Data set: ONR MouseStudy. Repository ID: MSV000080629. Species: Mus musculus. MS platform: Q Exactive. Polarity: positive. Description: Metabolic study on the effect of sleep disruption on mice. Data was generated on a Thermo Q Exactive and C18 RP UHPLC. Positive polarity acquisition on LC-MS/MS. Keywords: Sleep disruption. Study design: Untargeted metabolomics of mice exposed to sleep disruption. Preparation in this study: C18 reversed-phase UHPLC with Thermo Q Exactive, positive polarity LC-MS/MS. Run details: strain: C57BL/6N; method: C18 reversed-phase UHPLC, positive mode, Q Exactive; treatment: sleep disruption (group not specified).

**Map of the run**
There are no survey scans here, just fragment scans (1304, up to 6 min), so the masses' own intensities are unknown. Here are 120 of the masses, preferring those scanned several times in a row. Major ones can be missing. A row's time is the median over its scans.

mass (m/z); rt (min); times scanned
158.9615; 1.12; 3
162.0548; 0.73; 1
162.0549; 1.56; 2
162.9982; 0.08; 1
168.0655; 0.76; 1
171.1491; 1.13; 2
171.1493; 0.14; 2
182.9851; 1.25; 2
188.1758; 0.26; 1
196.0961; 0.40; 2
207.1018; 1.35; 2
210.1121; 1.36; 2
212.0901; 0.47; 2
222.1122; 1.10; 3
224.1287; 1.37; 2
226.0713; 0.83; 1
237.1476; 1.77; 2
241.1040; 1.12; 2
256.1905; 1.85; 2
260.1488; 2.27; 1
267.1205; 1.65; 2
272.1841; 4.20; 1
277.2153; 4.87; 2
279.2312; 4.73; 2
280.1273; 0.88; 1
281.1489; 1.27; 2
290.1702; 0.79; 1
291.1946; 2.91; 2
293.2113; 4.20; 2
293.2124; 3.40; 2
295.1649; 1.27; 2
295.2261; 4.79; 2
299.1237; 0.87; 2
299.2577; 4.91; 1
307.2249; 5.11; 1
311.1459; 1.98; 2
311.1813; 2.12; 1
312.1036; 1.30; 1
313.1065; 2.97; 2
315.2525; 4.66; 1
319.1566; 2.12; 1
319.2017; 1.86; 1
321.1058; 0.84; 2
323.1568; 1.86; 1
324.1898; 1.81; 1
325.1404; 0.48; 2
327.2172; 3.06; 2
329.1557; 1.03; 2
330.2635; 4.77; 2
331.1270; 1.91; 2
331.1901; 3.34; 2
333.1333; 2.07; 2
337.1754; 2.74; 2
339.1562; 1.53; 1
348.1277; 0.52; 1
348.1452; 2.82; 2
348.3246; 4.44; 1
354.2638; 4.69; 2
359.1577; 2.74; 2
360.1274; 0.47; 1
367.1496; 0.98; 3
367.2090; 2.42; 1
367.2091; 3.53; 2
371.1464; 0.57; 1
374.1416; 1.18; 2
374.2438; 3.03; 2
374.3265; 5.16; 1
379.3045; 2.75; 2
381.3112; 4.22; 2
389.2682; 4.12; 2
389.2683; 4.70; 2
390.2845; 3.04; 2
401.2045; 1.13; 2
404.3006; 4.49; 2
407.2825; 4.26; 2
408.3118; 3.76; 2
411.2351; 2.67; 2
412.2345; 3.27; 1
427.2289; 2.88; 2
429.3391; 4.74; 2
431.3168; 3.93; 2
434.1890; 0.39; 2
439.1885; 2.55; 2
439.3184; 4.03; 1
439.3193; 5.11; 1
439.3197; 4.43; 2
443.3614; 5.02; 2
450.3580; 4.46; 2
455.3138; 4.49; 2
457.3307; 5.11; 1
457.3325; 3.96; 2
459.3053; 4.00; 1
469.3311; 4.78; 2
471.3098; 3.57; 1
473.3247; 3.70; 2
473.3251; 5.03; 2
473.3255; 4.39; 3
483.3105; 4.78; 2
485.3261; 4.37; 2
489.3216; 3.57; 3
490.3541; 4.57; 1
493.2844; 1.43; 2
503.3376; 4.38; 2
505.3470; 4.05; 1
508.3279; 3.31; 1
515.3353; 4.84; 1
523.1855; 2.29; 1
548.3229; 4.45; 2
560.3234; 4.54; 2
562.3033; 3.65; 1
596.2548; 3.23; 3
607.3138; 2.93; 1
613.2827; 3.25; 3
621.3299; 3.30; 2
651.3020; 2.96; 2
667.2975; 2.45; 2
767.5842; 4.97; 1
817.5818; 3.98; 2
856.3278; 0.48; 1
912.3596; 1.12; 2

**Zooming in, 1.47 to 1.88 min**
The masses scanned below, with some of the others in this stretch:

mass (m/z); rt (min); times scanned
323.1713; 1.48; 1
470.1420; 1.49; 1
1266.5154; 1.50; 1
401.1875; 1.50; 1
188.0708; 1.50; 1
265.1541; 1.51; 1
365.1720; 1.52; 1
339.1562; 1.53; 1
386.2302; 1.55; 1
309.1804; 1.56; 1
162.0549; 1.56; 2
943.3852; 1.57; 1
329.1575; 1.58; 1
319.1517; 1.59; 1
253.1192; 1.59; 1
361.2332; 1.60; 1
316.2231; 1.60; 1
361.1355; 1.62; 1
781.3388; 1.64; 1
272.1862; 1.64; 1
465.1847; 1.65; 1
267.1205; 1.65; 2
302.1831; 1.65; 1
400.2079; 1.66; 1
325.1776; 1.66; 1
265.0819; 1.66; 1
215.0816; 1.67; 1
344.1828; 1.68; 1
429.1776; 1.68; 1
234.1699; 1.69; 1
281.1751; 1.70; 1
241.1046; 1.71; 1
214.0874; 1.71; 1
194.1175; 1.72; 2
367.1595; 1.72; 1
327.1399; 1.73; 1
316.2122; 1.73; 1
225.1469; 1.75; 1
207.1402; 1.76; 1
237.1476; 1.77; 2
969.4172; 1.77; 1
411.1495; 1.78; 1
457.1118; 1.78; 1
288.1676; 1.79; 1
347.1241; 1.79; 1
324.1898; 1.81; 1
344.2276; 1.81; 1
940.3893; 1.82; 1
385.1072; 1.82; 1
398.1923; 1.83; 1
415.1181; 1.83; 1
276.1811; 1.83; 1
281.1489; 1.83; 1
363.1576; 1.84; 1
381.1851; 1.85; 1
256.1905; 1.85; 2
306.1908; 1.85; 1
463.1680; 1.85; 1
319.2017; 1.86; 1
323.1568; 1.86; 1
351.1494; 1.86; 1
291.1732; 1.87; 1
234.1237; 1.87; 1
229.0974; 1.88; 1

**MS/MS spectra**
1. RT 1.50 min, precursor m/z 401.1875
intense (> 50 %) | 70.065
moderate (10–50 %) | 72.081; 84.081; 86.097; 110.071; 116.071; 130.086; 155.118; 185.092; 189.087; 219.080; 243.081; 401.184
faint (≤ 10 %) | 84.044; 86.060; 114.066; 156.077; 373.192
Tentative formulas, best first: C17H29N4O5S+ 0.10. Small ions: 116.071 C5H10NO2+, 86.097 C5H12N+, 86.060 C4H8NO+, 84.081 C5H10N+, 84.044 C4H6NO+, 72.081 C4H10N+, 70.065 C4H8N+. Often a marker: 86.097 (leucine or isoleucine immonium), 84.081 (lysine or pipecolate immonium), 70.065 (proline immonium); isomers are possible.

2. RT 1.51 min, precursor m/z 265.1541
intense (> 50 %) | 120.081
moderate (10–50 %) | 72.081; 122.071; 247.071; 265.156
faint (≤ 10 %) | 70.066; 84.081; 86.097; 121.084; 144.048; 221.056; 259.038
Formula C14H20N2O3, ion [M+H]+. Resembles Phenylalanylvaline (O=C(O)C(NC(=O)C(N)Cc1ccccc1)C(C)C) but not peak for peak; possibly an isomer.
Peaks:
m/z 265.156 C14H21N2O3+ (precursor)
m/z 120.081 C8H10N+
m/z 86.097 C5H12N+
m/z 84.081 C5H10N+
m/z 72.081 C4H10N+
m/z 70.066 C4H8N+

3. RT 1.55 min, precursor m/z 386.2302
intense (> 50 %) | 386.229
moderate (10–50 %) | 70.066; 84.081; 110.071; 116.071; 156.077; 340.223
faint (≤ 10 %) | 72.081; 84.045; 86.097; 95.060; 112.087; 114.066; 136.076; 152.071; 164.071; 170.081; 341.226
Tentative composition C18H32N3O6+.
Peaks:
m/z 386.229 C18H32N3O6+ (precursor)
m/z 340.223 C17H30N3O4+
m/z 170.081 C8H12NO3+
m/z 164.071 C9H10NO2+
m/z 156.077 C6H10N3O2+
m/z 152.071 C8H10NO2+
m/z 136.076 C8H10NO+
m/z 116.071 C5H10NO2+
m/z 114.066 C4H8N3O+
m/z 112.087 C5H10N3+
m/z 110.071 C5H8N3+
m/z 95.060 C5H7N2+
m/z 86.097 C5H12N+
m/z 84.081 C5H10N+
m/z 84.045 C4H6NO+
m/z 72.081 C4H10N+
m/z 70.066 C4H8N+

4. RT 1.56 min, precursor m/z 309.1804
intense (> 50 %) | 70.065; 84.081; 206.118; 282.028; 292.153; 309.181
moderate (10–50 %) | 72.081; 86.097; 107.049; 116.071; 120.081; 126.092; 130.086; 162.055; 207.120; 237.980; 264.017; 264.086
Ion formula C16H25N2O4+; adduct and structure open.
Peaks:
m/z 309.181 C16H25N2O4+ (precursor)
m/z 292.153 C16H22NO4+
m/z 206.118 C12H16NO2+
m/z 162.055 C9H8NO2+
m/z 130.086 C6H12NO2+
m/z 126.092 C7H12NO+
m/z 120.081 C8H10N+
m/z 116.071 C5H10NO2+
m/z 107.049 C7H7O+
m/z 86.097 C5H12N+
m/z 84.081 C5H10N+
m/z 72.081 C4H10N+
m/z 70.065 C4H8N+

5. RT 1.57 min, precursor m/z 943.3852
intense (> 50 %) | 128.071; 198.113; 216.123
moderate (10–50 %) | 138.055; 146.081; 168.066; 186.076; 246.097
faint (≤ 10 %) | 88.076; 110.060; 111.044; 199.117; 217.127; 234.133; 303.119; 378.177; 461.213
Small ions: 146.081 C6H12NO3+, 88.076 C4H10NO+.

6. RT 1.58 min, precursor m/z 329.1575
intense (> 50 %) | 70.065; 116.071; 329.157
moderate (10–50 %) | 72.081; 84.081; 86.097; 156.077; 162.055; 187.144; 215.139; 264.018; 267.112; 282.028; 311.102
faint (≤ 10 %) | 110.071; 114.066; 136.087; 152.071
Small ions: 116.071 C5H10NO2+, 86.097 C5H12N+, 84.081 C5H10N+, 72.081 C4H10N+, 70.065 C4H8N+. Often a marker: 86.097 (leucine or isoleucine immonium), 84.081 (lysine or pipecolate immonium), 70.065 (proline immonium); isomers are possible.

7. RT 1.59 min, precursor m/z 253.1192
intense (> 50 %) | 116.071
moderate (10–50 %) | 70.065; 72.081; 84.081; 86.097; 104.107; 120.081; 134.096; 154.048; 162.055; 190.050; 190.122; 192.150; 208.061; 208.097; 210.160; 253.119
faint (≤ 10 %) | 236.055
Ion formula C12H17N2O4+; adduct and structure open.
Peaks:
m/z 253.119 C12H17N2O4+ (precursor)
m/z 208.097 C11H14NO3+
m/z 208.061 C10H10NO4+
m/z 190.050 C10H8NO3+
m/z 162.055 C9H8NO2+
m/z 134.096 C9H12N+
m/z 120.081 C8H10N+
m/z 116.071 C5H10NO2+
m/z 86.097 C5H12N+
m/z 84.081 C5H10N+
m/z 72.081 C4H10N+
m/z 70.065 C4H8N+

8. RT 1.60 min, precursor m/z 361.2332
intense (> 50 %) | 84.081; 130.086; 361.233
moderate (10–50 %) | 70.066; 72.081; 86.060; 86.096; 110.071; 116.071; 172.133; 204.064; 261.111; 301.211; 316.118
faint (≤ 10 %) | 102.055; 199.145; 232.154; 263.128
Ion C17H33N2O6+, likely [M+H]+ of C17H32N2O6; structure open.
Peaks:
m/z 361.233 C17H33N2O6+ (precursor)
m/z 301.211 C15H29N2O4+
m/z 232.154 C11H22NO4+
m/z 199.145 C10H19N2O2+
m/z 172.133 C9H18NO2+
m/z 130.086 C6H12NO2+
m/z 116.071 C5H10NO2+
m/z 102.055 C4H8NO2+
m/z 86.096 C5H12N+
m/z 86.060 C4H8NO+
m/z 84.081 C5H10N+
m/z 72.081 C4H10N+
m/z 70.066 C4H8N+

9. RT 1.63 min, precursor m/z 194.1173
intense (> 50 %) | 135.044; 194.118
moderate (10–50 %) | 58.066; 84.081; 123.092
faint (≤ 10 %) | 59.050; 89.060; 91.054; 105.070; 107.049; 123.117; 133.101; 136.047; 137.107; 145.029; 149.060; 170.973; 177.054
Ion C11H16NO2+, likely [M+H]+ of C11H15NO2; structure open.
Peaks:
m/z 194.118 C11H16NO2+ (precursor)
m/z 149.060 C9H9O2+
m/z 135.044 C8H7O2+
m/z 123.117 C9H15+
m/z 107.049 C7H7O+
m/z 105.070 C8H9+
m/z 91.054 C7H7+
m/z 84.081 C5H10N+
m/z 59.050 C3H7O+
m/z 58.066 C3H8N+

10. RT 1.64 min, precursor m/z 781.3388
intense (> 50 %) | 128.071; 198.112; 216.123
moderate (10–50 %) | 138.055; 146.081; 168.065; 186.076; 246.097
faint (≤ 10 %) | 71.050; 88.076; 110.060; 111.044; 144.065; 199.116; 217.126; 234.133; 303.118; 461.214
Small ions: 146.081 C6H12NO3+, 88.076 C4H10NO+.

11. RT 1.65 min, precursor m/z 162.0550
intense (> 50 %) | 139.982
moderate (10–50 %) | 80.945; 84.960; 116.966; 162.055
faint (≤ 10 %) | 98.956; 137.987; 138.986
Probably not a sample metabolite as such: magnesium adduct ion, MgC3H12N3OS+.

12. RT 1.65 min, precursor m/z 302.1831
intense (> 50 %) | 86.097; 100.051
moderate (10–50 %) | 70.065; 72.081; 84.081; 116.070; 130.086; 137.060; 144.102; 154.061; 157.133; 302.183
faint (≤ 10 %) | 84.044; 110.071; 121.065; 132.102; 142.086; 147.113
Tentative formulas, best first: C12H24N5O4+ 0.09. Small ions: 147.113 C6H15N2O2+, 116.070 C5H10NO2+, 86.097 C5H12N+, 84.081 C5H10N+, 84.044 C4H6NO+, 72.081 C4H10N+, 70.065 C4H8N+. Often a marker: 86.097 (leucine or isoleucine immonium), 84.081 (lysine or pipecolate immonium), 70.065 (proline immonium); isomers are possible.

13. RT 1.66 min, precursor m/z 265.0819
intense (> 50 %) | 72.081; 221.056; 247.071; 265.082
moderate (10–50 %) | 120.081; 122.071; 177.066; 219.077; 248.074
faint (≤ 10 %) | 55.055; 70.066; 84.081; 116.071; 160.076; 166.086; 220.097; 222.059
Ion formula C12H13N2O5+; adduct and structure open.
Peaks:
m/z 265.082 C12H13N2O5+ (precursor)
m/z 247.071 C12H11N2O4+
m/z 221.056 C10H9N2O4+
m/z 219.077 C11H11N2O3+
m/z 177.066 C9H9N2O2+
m/z 166.086 C9H12NO2+
m/z 160.076 C10H10NO+
m/z 120.081 C8H10N+
m/z 70.066 C4H8N+
m/z 55.055 C4H7+

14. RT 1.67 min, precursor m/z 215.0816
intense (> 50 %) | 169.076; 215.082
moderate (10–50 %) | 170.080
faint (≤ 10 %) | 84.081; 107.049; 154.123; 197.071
Ion C12H11N2O2+, likely [M+H]+ of C12H10N2O2; structure open.
Chance of each structure for C12H10N2O2 [M+H]+:
4,9-dihydro-3H-pyrido[3,4-b]indole-3-carboxylic acid, O=C(O)C1Cc2c([nH]c3ccccc23)C=N1 48%
not listed 52%
Peaks:
m/z 215.082 C12H11N2O2+ (precursor)
m/z 197.071 C12H9N2O+
m/z 169.076 C11H9N2+
m/z 107.049 C7H7O+

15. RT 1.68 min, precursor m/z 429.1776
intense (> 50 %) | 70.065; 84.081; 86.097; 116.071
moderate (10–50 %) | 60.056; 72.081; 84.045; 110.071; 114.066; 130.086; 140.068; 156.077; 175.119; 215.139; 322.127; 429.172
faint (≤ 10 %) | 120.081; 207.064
Tentative formulas, best first: C21H25N4O6+ 0.13. Small ions: 120.081 C8H10N+, 116.071 C5H10NO2+, 86.097 C5H12N+, 84.081 C5H10N+, 84.045 C4H6NO+, 72.081 C4H10N+, 70.065 C4H8N+. Often a marker: 86.097 (leucine or isoleucine immonium), 84.081 (lysine or pipecolate immonium), 84.045 (glutamate or glutamine fragment); isomers are possible.

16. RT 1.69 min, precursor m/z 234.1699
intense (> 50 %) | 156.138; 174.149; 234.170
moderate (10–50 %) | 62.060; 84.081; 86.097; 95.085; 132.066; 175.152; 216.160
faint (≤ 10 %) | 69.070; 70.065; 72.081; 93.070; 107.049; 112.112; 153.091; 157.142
Ion C11H24NO4+, likely [M+H]+ of C11H23NO4; structure open.
Chance of each structure for C11H23NO4 [M+H]+:
CCCCCC(O)C(CC(=O)O)NCCO (in silico) 11%
not listed 89%
Peaks:
m/z 234.170 C11H24NO4+ (precursor)
m/z 216.160 C11H22NO3+
m/z 174.149 C9H20NO2+
m/z 156.138 C9H18NO+
m/z 153.091 C9H13O2+
m/z 132.066 C5H10NO3+
m/z 112.112 C7H14N+
m/z 107.049 C7H7O+
m/z 95.085 C7H11+
m/z 93.070 C7H9+
m/z 86.097 C5H12N+
m/z 84.081 C5H10N+
m/z 72.081 C4H10N+
m/z 70.065 C4H8N+
m/z 69.070 C5H9+
m/z 62.060 C2H8NO+

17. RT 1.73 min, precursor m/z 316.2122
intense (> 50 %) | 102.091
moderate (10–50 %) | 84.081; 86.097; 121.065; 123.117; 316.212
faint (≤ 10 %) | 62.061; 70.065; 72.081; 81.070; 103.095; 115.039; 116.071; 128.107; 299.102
Ion C16H30NO5+, likely [M+H]+ of C16H29NO5; structure open. Likely class: Fatty Acyls.
Chance of each structure for C16H29NO5 [M+H]+:
COC(=O)CCC(=O)OCCN1C(C)(C)CC(O)CC1(C)C 10%
CC1(C)CC(OC(=O)CCCC(=O)O)CC(C)(C)N1CCO (in silico) 4%
COC(=O)CCC(=O)OC1CC(C)(C)N(CCO)C(C)(C)C1 (in silico) 4%
not listed 82%
Peaks:
m/z 316.212 C16H30NO5+ (precursor)
m/z 128.107 C7H14NO+
m/z 123.117 C9H15+
m/z 121.065 C8H9O+
m/z 116.071 C5H10NO2+
m/z 115.039 C5H7O3+
m/z 102.091 C5H12NO+
m/z 86.097 C5H12N+
m/z 84.081 C5H10N+
m/z 81.070 C6H9+
m/z 72.081 C4H10N+
m/z 70.065 C4H8N+
m/z 62.061 C2H8NO+

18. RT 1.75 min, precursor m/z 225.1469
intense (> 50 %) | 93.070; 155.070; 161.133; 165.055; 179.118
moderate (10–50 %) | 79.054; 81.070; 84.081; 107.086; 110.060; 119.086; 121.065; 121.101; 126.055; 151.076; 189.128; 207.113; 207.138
Small ions: 161.133 C12H17+, 151.076 C9H11O2+, 119.086 C9H11+, 107.086 C8H11+, 93.070 C7H9+, 81.070 C6H9+, 79.054 C6H7+.

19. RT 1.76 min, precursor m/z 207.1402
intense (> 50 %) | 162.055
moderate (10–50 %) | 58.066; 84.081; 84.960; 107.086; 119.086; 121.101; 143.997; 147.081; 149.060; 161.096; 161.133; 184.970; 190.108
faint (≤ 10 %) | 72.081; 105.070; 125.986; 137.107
Small ions: 161.133 C12H17+.

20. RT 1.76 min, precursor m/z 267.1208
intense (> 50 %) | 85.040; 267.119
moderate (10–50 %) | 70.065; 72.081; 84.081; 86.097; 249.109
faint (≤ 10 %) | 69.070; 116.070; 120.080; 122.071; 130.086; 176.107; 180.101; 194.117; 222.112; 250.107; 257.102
Tentative formulas, best first: C10H15N6O3+ 0.53. If right, neutral C10H14N6O3, [M+H]+. If C10H15N6O3+: assigned product ions: 249.109 C10H13N6O2+, 130.086 C6H12NO2+, 122.071 C6H8N3+, 116.070 C5H10NO2+, 86.097 C5H12N+, 85.040 C3H5N2O+, 84.081 C5H10N+, 72.081 C4H10N+, 70.065 C4H8N+, 69.070 C5H9+.

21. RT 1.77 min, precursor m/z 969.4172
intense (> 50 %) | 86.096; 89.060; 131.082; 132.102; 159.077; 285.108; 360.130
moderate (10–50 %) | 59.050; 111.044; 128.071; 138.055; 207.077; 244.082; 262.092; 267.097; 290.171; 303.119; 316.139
Small ions: 89.060 C4H9O2+, 86.096 C5H12N+, 59.050 C3H7O+. Often a marker: 89.060 (polyethylene glycol unit), 86.096 (leucine or isoleucine immonium); isomers are possible.

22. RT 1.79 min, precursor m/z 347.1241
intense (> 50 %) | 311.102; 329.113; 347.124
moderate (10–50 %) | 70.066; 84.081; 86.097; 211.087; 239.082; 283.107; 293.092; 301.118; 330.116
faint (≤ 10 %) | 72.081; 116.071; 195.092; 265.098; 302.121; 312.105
Tentative composition C17H19N2O6+.
Chance of each structure for C17H18N2O6 [M+H]+:
O=C(O)c1cc2c([nH]c3ccccc32)c(C(O)CC(O)C(O)CO)n1 (in silico) 11%
not listed 89%
Peaks:
m/z 347.124 C17H19N2O6+ (precursor)
m/z 329.113 C17H17N2O5+
m/z 311.102 C17H15N2O4+
m/z 301.118 C16H17N2O4+
m/z 293.092 C17H13N2O3+
m/z 283.107 C16H15N2O3+
m/z 265.098 C16H13N2O2+
m/z 239.082 C14H11N2O2+
m/z 211.087 C13H11N2O+
m/z 195.092 C13H11N2+
m/z 116.071 C5H10NO2+
m/z 86.097 C5H12N+
m/z 84.081 C5H10N+
m/z 72.081 C4H10N+
m/z 70.066 C4H8N+

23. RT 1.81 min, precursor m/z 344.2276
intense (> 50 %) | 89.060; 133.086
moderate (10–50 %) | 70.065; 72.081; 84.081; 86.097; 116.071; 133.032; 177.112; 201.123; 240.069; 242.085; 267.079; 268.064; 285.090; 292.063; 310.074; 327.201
Ion formula C14H34NO8+; adduct and structure open.
Peaks:
m/z 327.201 C14H31O8+
m/z 177.112 C8H17O4+
m/z 89.060 C4H9O2+

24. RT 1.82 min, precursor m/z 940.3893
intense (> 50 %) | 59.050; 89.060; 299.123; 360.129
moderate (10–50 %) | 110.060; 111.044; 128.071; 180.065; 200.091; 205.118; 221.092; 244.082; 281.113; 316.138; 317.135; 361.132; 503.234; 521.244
Small ions: 89.060 C4H9O2+, 59.050 C3H7O+. Often a marker: 89.060 (polyethylene glycol unit); isomers are possible.

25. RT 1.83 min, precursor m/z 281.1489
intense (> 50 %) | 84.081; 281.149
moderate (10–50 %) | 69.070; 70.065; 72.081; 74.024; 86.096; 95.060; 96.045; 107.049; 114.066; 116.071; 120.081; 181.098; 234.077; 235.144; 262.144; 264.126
Tentative composition C14H21N2O4+.
Peaks:
m/z 281.149 C14H21N2O4+ (precursor)
m/z 235.144 C13H19N2O2+
m/z 181.098 C9H13N2O2+
m/z 120.081 C8H10N+
m/z 116.071 C5H10NO2+
m/z 107.049 C7H7O+
m/z 96.045 C5H6NO+
m/z 95.060 C5H7N2+
m/z 86.096 C5H12N+
m/z 84.081 C5H10N+
m/z 74.024 C2H4NO2+
m/z 72.081 C4H10N+
m/z 70.065 C4H8N+
m/z 69.070 C5H9+

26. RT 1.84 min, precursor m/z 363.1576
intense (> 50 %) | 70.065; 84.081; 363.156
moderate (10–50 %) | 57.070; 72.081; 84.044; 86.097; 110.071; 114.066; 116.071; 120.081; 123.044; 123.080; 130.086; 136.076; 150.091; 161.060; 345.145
Tentative formulas, best first: C18H24ClN4O2+ 0.16. Small ions: 120.081 C8H10N+, 116.071 C5H10NO2+, 86.097 C5H12N+, 84.081 C5H10N+, 84.044 C4H6NO+, 72.081 C4H10N+, 70.065 C4H8N+, 57.070 C4H9+. Often a marker: 120.081 (phenylalanine immonium), 86.097 (leucine or isoleucine immonium), 84.081 (lysine or pipecolate immonium); isomers are possible.

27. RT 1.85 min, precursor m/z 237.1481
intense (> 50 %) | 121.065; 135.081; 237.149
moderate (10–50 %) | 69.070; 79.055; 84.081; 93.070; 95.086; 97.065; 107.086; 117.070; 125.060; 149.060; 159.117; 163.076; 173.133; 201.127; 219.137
Neutral losses: H2O to 219.137, 2 H2O to 201.127, CH2O2 + H2O to 173.133. Small ions: 173.133 C13H17+, 159.117 C12H15+, 117.070 C9H9+, 107.086 C8H11+, 95.086 C7H11+, 93.070 C7H9+, 84.081 C5H10N+, 79.055 C6H7+, 69.070 C5H9+. Often a marker: 84.081 (lysine or pipecolate immonium); isomers are possible.

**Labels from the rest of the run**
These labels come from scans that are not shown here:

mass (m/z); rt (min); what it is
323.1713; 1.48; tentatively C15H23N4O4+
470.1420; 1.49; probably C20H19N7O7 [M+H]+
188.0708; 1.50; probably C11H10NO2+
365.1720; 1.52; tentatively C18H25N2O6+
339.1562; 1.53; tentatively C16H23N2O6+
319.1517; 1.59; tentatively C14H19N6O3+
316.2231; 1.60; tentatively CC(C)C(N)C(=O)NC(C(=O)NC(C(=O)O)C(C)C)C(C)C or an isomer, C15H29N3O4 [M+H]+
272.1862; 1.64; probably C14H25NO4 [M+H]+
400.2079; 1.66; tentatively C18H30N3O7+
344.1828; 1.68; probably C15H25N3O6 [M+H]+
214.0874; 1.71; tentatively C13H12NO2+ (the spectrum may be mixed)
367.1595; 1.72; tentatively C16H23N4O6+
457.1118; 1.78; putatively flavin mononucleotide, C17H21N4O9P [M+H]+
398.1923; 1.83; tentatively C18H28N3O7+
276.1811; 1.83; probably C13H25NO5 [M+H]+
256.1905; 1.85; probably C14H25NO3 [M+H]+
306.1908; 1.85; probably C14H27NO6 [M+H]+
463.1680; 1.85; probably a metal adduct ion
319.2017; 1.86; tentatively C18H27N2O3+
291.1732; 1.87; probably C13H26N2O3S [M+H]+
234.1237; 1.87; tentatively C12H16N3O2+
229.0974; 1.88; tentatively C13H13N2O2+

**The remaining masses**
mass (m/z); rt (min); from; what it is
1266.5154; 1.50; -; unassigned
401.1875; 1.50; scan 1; unassigned
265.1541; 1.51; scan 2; tentatively Phenylalanylvaline or an isomer, C14H20N2O3 [M+H]+
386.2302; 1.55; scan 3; tentatively C18H32N3O6+
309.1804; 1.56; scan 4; C16H25N2O4+
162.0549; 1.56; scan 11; probably a magnesium adduct ion
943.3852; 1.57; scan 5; unassigned
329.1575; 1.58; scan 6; unassigned
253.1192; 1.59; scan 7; C12H17N2O4+
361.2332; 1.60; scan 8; probably C17H32N2O6 [M+H]+
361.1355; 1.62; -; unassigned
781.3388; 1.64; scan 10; unassigned
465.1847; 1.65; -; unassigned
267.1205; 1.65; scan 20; unassigned
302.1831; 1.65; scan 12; unassigned
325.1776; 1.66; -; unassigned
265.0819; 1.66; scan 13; C12H13N2O5+
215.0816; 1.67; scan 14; probably C12H10N2O2 [M+H]+
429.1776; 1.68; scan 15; unassigned
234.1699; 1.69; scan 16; probably C11H23NO4 [M+H]+
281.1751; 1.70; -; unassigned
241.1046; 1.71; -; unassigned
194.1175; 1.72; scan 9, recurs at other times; probably C11H15NO2 [M+H]+ (perhaps background, or a peak's tail)
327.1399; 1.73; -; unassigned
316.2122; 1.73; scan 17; probably C16H29NO5 [M+H]+
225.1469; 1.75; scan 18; unassigned
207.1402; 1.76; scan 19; unassigned
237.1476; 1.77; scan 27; unassigned
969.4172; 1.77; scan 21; unassigned
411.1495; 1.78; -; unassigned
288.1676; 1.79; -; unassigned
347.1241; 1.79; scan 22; tentatively C17H19N2O6+
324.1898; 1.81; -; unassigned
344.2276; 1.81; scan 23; C14H34NO8+
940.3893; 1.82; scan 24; unassigned
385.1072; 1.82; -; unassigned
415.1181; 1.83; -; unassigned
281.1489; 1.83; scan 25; tentatively C14H21N2O4+
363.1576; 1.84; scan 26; unassigned
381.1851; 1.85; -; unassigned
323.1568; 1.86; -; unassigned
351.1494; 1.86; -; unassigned